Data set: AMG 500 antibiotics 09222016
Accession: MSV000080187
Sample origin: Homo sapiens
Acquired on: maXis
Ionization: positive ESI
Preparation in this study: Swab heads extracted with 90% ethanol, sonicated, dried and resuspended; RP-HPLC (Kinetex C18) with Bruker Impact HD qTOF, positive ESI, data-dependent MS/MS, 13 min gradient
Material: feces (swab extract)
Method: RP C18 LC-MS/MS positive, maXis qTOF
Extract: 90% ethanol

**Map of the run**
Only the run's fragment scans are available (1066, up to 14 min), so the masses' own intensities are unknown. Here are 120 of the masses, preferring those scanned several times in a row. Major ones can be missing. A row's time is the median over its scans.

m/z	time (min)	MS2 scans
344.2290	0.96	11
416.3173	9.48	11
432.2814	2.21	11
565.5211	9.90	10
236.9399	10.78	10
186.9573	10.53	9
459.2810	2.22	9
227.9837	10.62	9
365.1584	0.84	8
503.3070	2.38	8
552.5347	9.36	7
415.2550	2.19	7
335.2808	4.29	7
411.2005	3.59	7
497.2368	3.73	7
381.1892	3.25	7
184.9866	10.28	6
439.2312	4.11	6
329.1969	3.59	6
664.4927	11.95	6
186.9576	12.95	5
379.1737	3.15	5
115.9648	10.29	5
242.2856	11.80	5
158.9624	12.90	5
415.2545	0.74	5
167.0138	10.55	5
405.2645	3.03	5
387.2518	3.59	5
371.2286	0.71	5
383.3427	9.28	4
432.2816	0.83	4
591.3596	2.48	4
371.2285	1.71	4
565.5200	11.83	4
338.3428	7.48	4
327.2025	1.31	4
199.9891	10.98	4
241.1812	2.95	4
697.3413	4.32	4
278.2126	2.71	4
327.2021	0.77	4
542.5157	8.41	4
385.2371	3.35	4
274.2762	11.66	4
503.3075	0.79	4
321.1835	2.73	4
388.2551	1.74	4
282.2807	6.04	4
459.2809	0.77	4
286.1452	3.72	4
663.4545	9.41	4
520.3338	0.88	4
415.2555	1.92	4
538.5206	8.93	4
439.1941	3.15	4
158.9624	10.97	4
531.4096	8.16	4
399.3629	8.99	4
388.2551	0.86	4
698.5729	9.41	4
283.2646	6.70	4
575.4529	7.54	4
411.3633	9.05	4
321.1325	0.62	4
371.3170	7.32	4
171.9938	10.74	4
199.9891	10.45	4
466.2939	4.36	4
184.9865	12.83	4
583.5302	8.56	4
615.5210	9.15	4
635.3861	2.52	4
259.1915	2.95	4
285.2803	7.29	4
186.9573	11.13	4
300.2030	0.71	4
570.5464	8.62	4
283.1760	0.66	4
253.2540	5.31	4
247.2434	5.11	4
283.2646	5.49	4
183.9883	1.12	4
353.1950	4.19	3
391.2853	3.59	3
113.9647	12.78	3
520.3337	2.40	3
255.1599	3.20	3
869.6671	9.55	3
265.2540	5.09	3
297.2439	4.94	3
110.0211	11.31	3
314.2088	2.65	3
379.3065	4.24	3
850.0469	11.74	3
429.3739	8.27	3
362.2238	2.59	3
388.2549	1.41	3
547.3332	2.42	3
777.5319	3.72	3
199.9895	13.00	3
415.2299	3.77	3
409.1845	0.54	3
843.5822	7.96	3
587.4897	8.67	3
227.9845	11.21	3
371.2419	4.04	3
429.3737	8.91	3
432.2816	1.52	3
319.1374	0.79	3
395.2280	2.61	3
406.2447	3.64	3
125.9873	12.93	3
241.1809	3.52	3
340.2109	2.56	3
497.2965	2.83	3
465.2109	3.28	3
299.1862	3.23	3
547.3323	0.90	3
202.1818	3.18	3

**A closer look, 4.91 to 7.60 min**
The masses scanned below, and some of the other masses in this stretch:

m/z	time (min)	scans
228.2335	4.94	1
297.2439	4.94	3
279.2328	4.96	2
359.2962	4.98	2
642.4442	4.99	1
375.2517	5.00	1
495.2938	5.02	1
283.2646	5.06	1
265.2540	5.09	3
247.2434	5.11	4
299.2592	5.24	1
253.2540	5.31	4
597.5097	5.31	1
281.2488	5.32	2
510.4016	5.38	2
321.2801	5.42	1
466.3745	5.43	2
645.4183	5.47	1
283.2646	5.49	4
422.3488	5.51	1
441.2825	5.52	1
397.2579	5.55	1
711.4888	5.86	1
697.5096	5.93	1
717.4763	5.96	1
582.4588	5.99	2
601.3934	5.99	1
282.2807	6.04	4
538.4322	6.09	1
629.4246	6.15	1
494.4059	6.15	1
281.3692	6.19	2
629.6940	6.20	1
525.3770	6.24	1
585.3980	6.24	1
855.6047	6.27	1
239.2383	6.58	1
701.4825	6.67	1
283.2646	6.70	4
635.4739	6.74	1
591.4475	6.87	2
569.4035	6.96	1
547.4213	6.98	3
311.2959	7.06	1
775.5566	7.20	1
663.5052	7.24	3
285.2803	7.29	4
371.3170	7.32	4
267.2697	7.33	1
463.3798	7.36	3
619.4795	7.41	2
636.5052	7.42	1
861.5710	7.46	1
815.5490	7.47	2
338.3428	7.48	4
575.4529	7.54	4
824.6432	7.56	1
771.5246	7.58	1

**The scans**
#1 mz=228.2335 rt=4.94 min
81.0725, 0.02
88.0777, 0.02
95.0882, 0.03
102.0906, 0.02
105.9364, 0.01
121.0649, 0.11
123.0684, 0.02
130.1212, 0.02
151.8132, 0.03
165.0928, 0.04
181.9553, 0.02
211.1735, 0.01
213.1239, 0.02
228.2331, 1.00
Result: Ion formula probably C14H30NO+. This scan alone may not settle the call.

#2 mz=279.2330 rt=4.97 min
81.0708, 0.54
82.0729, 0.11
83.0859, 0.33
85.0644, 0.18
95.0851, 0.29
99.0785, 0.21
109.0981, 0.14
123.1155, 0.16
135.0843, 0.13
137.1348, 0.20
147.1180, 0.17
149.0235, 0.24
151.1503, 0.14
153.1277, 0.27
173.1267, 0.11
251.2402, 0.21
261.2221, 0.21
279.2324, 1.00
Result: The ion is C18H31O2+.

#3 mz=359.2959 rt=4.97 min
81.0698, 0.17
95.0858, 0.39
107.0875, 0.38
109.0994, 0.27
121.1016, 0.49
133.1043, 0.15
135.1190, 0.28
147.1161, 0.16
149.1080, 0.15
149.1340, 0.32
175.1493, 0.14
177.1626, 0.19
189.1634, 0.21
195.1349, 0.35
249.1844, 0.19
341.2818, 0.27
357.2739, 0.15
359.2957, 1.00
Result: The ion is C24H39O2+. This scan alone may not settle the call.

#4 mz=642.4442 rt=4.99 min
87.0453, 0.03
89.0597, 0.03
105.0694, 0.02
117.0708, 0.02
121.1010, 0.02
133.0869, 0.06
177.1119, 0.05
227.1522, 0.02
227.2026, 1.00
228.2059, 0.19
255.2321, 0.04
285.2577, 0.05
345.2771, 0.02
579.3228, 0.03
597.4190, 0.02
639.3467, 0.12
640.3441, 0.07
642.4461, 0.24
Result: Tentatively CCCCCCCCCCCC(=O)OCCOCCOCCOCCOCCOCCOCCOCCOCCC(=O)O or a related isomer (C31H60O12, [M+NH4]+). Confidence 0.50.
Structure candidates for C31H60O12 [M+NH4]+, most likely first:
CCCCCCCCCCCC(=O)OCCOCCOCCOCCOCCOCCOCCOCCOCCC(=O)O (39%)
CCCCCCCCCCCC(=O)OCCOCCOCCOCCOCCOCCOCCOCCOCC(=O)OC (18%)
other (43%)
Assigned peaks:
642.4461 = C31H64NO12+ (precursor)
285.2577 = C21H33+
227.2026 = C14H27O2+
177.1119 = C8H17O4+
133.0869 = C6H13O3+

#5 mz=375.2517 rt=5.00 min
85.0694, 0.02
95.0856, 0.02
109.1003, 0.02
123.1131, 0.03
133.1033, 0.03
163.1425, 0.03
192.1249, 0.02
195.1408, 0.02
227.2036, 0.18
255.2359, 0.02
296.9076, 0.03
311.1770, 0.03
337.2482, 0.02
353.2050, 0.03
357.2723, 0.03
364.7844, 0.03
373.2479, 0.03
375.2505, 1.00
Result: Low-mass fragments fit 95.0856 C7H11+.

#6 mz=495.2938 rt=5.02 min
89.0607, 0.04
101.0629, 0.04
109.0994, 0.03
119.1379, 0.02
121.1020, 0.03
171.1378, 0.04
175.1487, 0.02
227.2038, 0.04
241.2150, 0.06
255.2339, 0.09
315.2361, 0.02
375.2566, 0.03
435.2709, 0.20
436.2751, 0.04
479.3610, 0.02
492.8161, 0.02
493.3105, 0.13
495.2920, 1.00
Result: Ion formula probably C25H44NaO8+.

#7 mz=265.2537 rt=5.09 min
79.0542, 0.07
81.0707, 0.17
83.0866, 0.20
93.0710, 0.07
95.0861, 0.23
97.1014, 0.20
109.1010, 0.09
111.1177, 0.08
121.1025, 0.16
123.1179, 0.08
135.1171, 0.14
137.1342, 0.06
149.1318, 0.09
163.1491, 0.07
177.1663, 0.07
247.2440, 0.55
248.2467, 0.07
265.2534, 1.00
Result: The ion is C18H33O+. Confidence 1.00.
Assigned peaks:
265.2534 = C18H33O+ (precursor)
247.2440 = C18H31+ loss of H2O
163.1491 = C12H19+ loss of C6H14O
137.1342 = C10H17+ loss of C8H16O
135.1171 = C10H15+ loss of C8H18O
123.1179 = C9H15+ loss of C9H18O
121.1025 = C9H13+ loss of C9H20O
111.1177 = C8H15+ loss of C10H18O
109.1010 = C8H13+ loss of C10H20O
97.1014 = C7H13+ loss of C11H20O
95.0861 = C7H11+ loss of C11H22O
93.0710 = C7H9+ loss of C11H24O
83.0866 = C6H11+ loss of C12H22O
81.0707 = C6H9+ loss of C12H24O
79.0542 = C6H7+ loss of C12H26O

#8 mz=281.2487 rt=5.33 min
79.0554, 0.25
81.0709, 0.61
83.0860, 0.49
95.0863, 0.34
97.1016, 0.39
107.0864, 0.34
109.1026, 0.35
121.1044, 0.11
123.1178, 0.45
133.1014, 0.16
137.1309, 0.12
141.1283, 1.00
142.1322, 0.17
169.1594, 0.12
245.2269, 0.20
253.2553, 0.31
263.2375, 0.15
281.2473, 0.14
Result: The ion is C18H33O2+. Confidence 1.00.
Assigned peaks:
281.2473 = C18H33O2+ (precursor)
263.2375 = C18H31O+ loss of H2O
253.2553 = C17H33O+ loss of CO
245.2269 = C18H29+ loss of 2 H2O
169.1594 = C11H21O+ loss of C7H12O
141.1283 = C9H17O+ loss of C9H16O
133.1014 = C10H13+
123.1178 = C9H15+ loss of C9H18O2
109.1026 = C8H13+ loss of C10H20O2
107.0864 = C8H11+ loss of C10H22O2
97.1016 = C7H13+ loss of C11H20O2
95.0863 = C7H11+ loss of C11H22O2
83.0860 = C6H11+ loss of C12H22O2
81.0709 = C6H9+
79.0554 = C6H7+

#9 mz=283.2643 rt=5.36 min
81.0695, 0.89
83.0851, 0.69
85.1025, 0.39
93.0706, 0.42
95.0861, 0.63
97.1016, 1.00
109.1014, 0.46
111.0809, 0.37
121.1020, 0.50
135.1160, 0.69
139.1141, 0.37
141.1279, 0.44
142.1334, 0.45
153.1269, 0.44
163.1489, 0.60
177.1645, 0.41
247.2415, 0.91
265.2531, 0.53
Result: The ion is C18H35O2+.

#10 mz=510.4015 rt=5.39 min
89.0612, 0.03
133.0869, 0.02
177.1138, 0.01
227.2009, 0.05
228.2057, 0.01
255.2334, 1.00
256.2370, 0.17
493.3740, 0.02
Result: Tentatively CCCCCCCCCCCCCC(=O)OCCOCCOCCOCCOCCOCCO or a related isomer (C26H52O8, [M+NH4]+). Confidence 0.59. Class: Fatty Acyls.
Assigned peaks:
255.2334 = C16H31O2+
227.2009 = C14H27O2+

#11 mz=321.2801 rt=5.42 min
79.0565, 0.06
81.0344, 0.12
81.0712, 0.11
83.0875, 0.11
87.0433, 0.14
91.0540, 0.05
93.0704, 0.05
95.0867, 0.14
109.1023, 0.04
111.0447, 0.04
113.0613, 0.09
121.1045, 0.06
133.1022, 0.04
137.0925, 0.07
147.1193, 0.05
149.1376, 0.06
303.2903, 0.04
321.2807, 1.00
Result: Ion formula probably C21H37O2+.

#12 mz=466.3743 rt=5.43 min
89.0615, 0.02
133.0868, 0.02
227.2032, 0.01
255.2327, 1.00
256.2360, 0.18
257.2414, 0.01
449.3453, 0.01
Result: Tentatively CCCCCCCCCCCCCC(=O)OCCOCCOCCOCCOCCO or a related isomer (C24H48O7, [M+NH4]+). Confidence 0.67.
Assigned peaks:
255.2327 = C16H31O2+

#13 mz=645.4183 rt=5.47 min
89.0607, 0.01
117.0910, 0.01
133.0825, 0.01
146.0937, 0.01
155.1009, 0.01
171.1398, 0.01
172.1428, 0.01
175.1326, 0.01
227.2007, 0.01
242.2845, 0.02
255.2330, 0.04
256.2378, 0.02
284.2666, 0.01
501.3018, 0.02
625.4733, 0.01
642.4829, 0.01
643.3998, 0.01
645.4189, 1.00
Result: Ion formula probably C32H62NaO11+. This scan alone may not settle the call.

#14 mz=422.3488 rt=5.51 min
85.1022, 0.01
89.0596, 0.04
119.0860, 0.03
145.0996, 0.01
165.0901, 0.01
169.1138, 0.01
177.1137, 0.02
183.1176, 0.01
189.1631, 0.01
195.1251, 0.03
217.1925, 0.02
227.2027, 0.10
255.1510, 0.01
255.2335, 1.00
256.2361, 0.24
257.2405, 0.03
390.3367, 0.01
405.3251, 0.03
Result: The ion is C22H48NO6+. Some main peaks are unassigned, so the spectrum may be mixed.

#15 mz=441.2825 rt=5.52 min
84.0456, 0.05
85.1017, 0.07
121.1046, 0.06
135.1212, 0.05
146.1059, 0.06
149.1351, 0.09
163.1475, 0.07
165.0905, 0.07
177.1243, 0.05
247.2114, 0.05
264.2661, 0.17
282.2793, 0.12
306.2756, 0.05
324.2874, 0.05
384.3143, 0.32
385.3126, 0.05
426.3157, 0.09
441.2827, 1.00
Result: Low-mass fragments fit 85.1017 C6H13+, 84.0456 C4H6NO+. Commonly read as 84.0456 (glutamate or glutamine fragment), though other structures fit.

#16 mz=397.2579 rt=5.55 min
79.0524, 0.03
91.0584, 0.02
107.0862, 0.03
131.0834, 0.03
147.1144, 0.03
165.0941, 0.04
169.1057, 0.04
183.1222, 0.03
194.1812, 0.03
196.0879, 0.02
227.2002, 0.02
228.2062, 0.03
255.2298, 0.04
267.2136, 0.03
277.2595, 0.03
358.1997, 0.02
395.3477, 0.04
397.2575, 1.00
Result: Ion formula probably C20H38NaO6+. Another ion of the same compound would help confirm this.

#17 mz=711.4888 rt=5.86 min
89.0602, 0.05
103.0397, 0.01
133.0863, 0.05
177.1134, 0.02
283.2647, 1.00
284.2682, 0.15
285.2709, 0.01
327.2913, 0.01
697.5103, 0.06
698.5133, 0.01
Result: Tentatively CCCCCCCCCCCCCCCC(=O)OCCOCCOCCOCCOCCOCCOCCOCCOCCOCC(=O)O or a related isomer (C36H70O13, [M+H]+). Confidence 0.62.
Assigned peaks:
283.2647 = C18H35O2+
133.0863 = C6H13O3+
89.0602 = C4H9O2+

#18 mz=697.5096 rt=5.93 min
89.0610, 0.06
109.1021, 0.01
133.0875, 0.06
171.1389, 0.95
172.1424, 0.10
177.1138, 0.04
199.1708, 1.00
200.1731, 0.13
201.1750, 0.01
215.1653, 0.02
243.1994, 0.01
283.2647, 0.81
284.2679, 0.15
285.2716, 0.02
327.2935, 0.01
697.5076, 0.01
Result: Ion formula probably C36H73O12+. Confidence 0.69.
Structure candidates for C36H72O12 [M+H]+, most likely first:
CCCCCCCCCCCCCCCC(=O)OCCOCCOCCOCCOCCOCCOCCOCCOCCOCCO (35%)
CCCCCCCCOCCOCCOCCOCCOCCOCCOCCOCCOCCOCCOC(=O)CCCCCCC (9%)
CCCCCCCCCC(=O)OCCOCCOCCOCCOCCOCCOCCOCCOCCOCCOCCCCCC (7%)
other (49%)
Assigned peaks:
697.5076 = C36H73O12+ (precursor)
283.2647 = C18H35O2+
199.1708 = C12H23O2+
171.1389 = C10H19O2+
133.0875 = C6H13O3+
89.0610 = C4H9O2+

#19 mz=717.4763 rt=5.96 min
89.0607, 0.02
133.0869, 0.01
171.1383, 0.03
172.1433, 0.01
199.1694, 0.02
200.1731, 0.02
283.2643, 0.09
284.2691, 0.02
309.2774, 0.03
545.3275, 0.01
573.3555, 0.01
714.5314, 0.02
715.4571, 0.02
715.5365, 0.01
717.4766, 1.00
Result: Ion formula probably C36H70NaO12+. This spectrum alone may not be enough to confirm it. Confidence 0.58.
Structure candidates for C36H70O12 [M+Na]+, most likely first:
CCCCCCCCCCCCCCCCCC(=O)OCCOCCOCCOCCOCCOCCOCCOCCOCC(=O)O (23%)
other (77%)
Assigned peaks:
717.4766 = C36H70NaO12+ (precursor)
309.2774 = C18H38NaO2+
283.2643 = C18H35O2+
199.1694 = C12H23O2+
171.1383 = C10H19O2+
133.0869 = C6H13O3+
89.0607 = C4H9O2+

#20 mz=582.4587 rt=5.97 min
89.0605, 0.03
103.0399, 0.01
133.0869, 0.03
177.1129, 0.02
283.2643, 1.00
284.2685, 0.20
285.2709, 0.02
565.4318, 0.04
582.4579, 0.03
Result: [M+NH4]+ of C30H60O9; probably CCCCCCCCCCCCCCCC(=O)OCCOCCOCCOCCOCCOCCOCCO or a near isomer. Confidence 0.75.
Assigned peaks:
582.4579 = C30H64NO9+ (precursor)
283.2643 = C18H35O2+

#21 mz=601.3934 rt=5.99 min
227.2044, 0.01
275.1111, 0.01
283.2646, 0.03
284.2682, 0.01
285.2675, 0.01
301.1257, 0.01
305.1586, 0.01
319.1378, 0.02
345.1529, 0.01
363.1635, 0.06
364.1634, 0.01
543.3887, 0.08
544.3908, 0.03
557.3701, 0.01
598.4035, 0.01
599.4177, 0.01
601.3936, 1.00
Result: [M+Na]+ of C30H58O10; probably CCCCCCCCCCCCCCCC(=O)OCCOCCOCCOCCOCCOCCOCC(=O)O or a near isomer. Confidence 0.74.
Assigned peaks:
601.3936 = C30H58NaO10+ (precursor)
363.1635 = C14H28NaO9+
345.1529 = C14H26NaO8+
319.1378 = C12H24NaO8+
305.1586 = C12H26NaO7+
283.2646 = C18H35O2+
275.1111 = C10H20NaO7+

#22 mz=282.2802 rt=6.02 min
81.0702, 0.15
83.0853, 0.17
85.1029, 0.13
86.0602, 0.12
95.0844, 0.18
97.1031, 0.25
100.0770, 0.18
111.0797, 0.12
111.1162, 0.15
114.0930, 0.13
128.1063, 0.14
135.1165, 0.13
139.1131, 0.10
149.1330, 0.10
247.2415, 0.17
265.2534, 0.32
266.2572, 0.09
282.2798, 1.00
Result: Tentatively the lipid FA 18:1 amide (C18H35NO, [M+H]+).

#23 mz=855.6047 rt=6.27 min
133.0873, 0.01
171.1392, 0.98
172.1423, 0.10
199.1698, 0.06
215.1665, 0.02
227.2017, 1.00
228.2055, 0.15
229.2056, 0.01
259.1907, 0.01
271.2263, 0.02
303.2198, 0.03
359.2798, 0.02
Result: Tentatively CCCCCCCCCCCC(=O)OCCOCCOCCOCCOCCOCCOCCOCCOCCOCCOCCOCCOC(=O)CCCCCCC or a related isomer (C44H86O15, [M+H]+). Confidence 0.52.
Structure candidates for C44H86O15 [M+H]+, most likely first:
CCCCCCCCCCCC(=O)OCCOCCOCCOCCOCCOCCOCCOCCOCCOCCOCCOCCOC(=O)CCCCCCC (42%)
CCCCCCCCCCCC(=O)OCCOCCOCCOCCOCCOCCOCCOCCOCCOCCOCCOCCOC(=O)C(CC)CCCC (5%)
other (53%)
Assigned peaks:
227.2017 = C14H27O2+
199.1698 = C12H23O2+
171.1392 = C10H19O2+

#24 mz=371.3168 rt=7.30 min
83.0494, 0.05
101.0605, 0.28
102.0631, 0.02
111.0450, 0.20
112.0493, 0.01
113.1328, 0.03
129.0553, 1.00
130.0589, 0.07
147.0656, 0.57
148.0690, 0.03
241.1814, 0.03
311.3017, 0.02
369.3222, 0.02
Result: [M+H]+ of C22H42O4. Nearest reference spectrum Di(2-ethylhexyl) adipate, CCCCC(CC)COC(=O)CCCCC(=O)OCC(CC)CCCC; the fit is partial, so an isomer is as likely.
Assigned peaks:
241.1814 = C14H25O3+ loss of C8H18O
147.0656 = C6H11O4+
129.0553 = C6H9O3+
111.0450 = C6H7O2+
101.0605 = C5H9O2+

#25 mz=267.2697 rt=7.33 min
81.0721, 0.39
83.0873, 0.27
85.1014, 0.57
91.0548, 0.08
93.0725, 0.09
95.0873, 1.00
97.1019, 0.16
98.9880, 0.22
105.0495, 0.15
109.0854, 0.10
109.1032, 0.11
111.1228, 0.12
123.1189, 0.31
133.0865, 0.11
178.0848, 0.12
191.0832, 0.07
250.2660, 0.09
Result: The ion is C18H35O+. This scan alone may not settle the call. Some main peaks are unassigned, so the spectrum may be mixed.

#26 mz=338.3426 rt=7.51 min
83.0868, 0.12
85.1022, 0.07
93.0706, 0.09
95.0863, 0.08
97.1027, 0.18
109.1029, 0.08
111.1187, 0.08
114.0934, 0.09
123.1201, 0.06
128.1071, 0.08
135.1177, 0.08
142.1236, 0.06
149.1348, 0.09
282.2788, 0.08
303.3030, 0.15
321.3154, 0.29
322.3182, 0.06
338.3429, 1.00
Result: Likely formula C22H43NO ([M+H]+, ion C22H44NO+). Confidence 0.97. Class: Fatty Acyls.
Assigned peaks:
338.3429 = C22H44NO+ (precursor)
321.3154 = C22H41O+ loss of NH3
282.2788 = C18H36NO+ loss of C4H8
142.1236 = C8H16NO+ loss of C14H28
135.1177 = C10H15+
128.1071 = C7H14NO+
111.1187 = C8H15+
109.1029 = C8H13+
97.1027 = C7H13+
95.0863 = C7H11+
93.0706 = C7H9+
85.1022 = C6H13+
83.0868 = C6H11+

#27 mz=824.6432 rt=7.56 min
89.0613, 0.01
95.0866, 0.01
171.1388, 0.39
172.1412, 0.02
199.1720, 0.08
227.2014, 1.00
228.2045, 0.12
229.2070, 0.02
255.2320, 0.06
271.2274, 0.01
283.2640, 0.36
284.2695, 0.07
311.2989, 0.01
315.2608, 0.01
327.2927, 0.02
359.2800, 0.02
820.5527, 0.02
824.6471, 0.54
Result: Likely formula C44H86O12 ([M+NH4]+, ion C44H90NO12+). Confidence 0.78.
Structure candidates for C44H86O12 [M+NH4]+, most likely first:
CCCCCCCCCCCCCC(=O)OCCOCCOCCOCCOCCOCCOCCOCCOCCOC(=O)CCCCCCCCCCC (in silico) (19%)
other (81%)
Assigned peaks:
824.6471 = C44H90NO12+ (precursor)
283.2640 = C18H35O2+
255.2320 = C16H31O2+
227.2014 = C14H27O2+
199.1720 = C12H23O2+
171.1388 = C10H19O2+

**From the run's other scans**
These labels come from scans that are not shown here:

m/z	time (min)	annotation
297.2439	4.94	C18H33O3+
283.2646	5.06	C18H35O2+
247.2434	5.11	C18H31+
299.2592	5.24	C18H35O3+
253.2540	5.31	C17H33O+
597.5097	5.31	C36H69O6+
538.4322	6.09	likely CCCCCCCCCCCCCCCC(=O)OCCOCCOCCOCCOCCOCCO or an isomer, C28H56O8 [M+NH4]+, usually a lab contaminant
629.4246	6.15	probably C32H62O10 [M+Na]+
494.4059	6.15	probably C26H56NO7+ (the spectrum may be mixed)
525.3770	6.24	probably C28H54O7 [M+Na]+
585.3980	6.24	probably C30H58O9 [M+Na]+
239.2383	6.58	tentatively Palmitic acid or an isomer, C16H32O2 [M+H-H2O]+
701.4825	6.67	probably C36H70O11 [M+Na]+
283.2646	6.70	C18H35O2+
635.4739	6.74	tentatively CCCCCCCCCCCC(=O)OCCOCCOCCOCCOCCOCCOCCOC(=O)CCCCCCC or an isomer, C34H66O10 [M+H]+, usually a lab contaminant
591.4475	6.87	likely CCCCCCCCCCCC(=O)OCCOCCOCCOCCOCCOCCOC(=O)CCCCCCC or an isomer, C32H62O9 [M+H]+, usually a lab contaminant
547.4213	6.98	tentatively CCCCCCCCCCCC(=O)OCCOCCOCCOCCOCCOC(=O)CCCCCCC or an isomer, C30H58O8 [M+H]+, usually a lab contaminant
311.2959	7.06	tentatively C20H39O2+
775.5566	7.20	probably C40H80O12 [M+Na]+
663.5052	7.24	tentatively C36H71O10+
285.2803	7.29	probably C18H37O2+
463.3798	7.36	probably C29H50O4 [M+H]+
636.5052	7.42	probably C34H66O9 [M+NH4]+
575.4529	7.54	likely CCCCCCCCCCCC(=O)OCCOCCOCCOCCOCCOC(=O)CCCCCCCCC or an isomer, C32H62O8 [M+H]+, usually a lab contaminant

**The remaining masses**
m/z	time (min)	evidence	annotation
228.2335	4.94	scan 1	tentatively C14H30NO+
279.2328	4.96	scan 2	probably C18H31O2+
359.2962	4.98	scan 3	probably C24H39O2+
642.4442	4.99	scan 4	tentatively CCCCCCCCCCCC(=O)OCCOCCOCCOCCOCCOCCOCCOCCOCCC(=O)O or an isomer, C31H60O12 [M+NH4]+, usually a lab contaminant
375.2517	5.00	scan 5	unlabelled
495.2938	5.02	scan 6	tentatively C25H44NaO8+
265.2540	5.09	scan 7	C18H33O+
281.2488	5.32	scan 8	C18H33O2+
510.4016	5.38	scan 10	tentatively CCCCCCCCCCCCCC(=O)OCCOCCOCCOCCOCCOCCO or an isomer, C26H52O8 [M+NH4]+, usually a lab contaminant
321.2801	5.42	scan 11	tentatively C21H37O2+
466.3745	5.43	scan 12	tentatively CCCCCCCCCCCCCC(=O)OCCOCCOCCOCCOCCO or an isomer, C24H48O7 [M+NH4]+, usually a lab contaminant
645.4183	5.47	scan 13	tentatively C32H62NaO11+
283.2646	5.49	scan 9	probably C18H35O2+
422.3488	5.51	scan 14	probably C22H48NO6+ (the spectrum may be mixed)
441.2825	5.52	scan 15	unlabelled
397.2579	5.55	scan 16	tentatively C20H38NaO6+
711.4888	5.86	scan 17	tentatively CCCCCCCCCCCCCCCC(=O)OCCOCCOCCOCCOCCOCCOCCOCCOCCOCC(=O)O or an isomer, C36H70O13 [M+H]+, usually a lab contaminant
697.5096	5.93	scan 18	tentatively C36H73O12+
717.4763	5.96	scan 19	tentatively C36H70NaO12+
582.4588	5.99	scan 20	likely CCCCCCCCCCCCCCCC(=O)OCCOCCOCCOCCOCCOCCOCCO or an isomer, C30H60O9 [M+NH4]+, usually a lab contaminant
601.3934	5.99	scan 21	likely CCCCCCCCCCCCCCCC(=O)OCCOCCOCCOCCOCCOCCOCC(=O)O or an isomer, C30H58O10 [M+Na]+, usually a lab contaminant
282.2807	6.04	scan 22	tentatively FA 18:1 amide, C18H35NO [M+H]+, usually a lab contaminant
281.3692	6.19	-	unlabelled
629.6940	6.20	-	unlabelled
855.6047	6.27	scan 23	tentatively CCCCCCCCCCCC(=O)OCCOCCOCCOCCOCCOCCOCCOCCOCCOCCOCCOCCOC(=O)CCCCCCC or an isomer, C44H86O15 [M+H]+, usually a lab contaminant
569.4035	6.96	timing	probably [M+Na]+ of the molecule that gives 547.4213 (tentatively CCCCCCCCCCCC(=O)OCCOCCOCCOCCOCCOC(=O)CCCCCCC or an isomer), usually a lab contaminant
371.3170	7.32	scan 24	tentatively Di(2-ethylhexyl) adipate or an isomer, C22H42O4 [M+H]+, usually a lab contaminant
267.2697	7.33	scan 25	probably C18H35O+ (the spectrum may be mixed)
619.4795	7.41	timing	probably [M+H]+ of the molecule that gives 636.5052 (C34H66O9)
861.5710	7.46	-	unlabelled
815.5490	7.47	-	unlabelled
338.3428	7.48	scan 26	probably C22H43NO [M+H]+
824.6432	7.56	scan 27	probably C44H86O12 [M+NH4]+
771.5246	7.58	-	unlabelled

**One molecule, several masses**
- At 6.98 min, 2 masses probably come from one molecule, tentatively CCCCCCCCCCCC(=O)OCCOCCOCCOCCOCCOC(=O)CCCCCCC or an isomer (C30H58O8), usually a lab contaminant: 547.4213 [M+H]+ and 569.4035 [M+Na]+.
- At 7.42 min, 2 masses probably come from one molecule, C34H66O9: 636.5052 [M+NH4]+ and 619.4795 [M+H]+.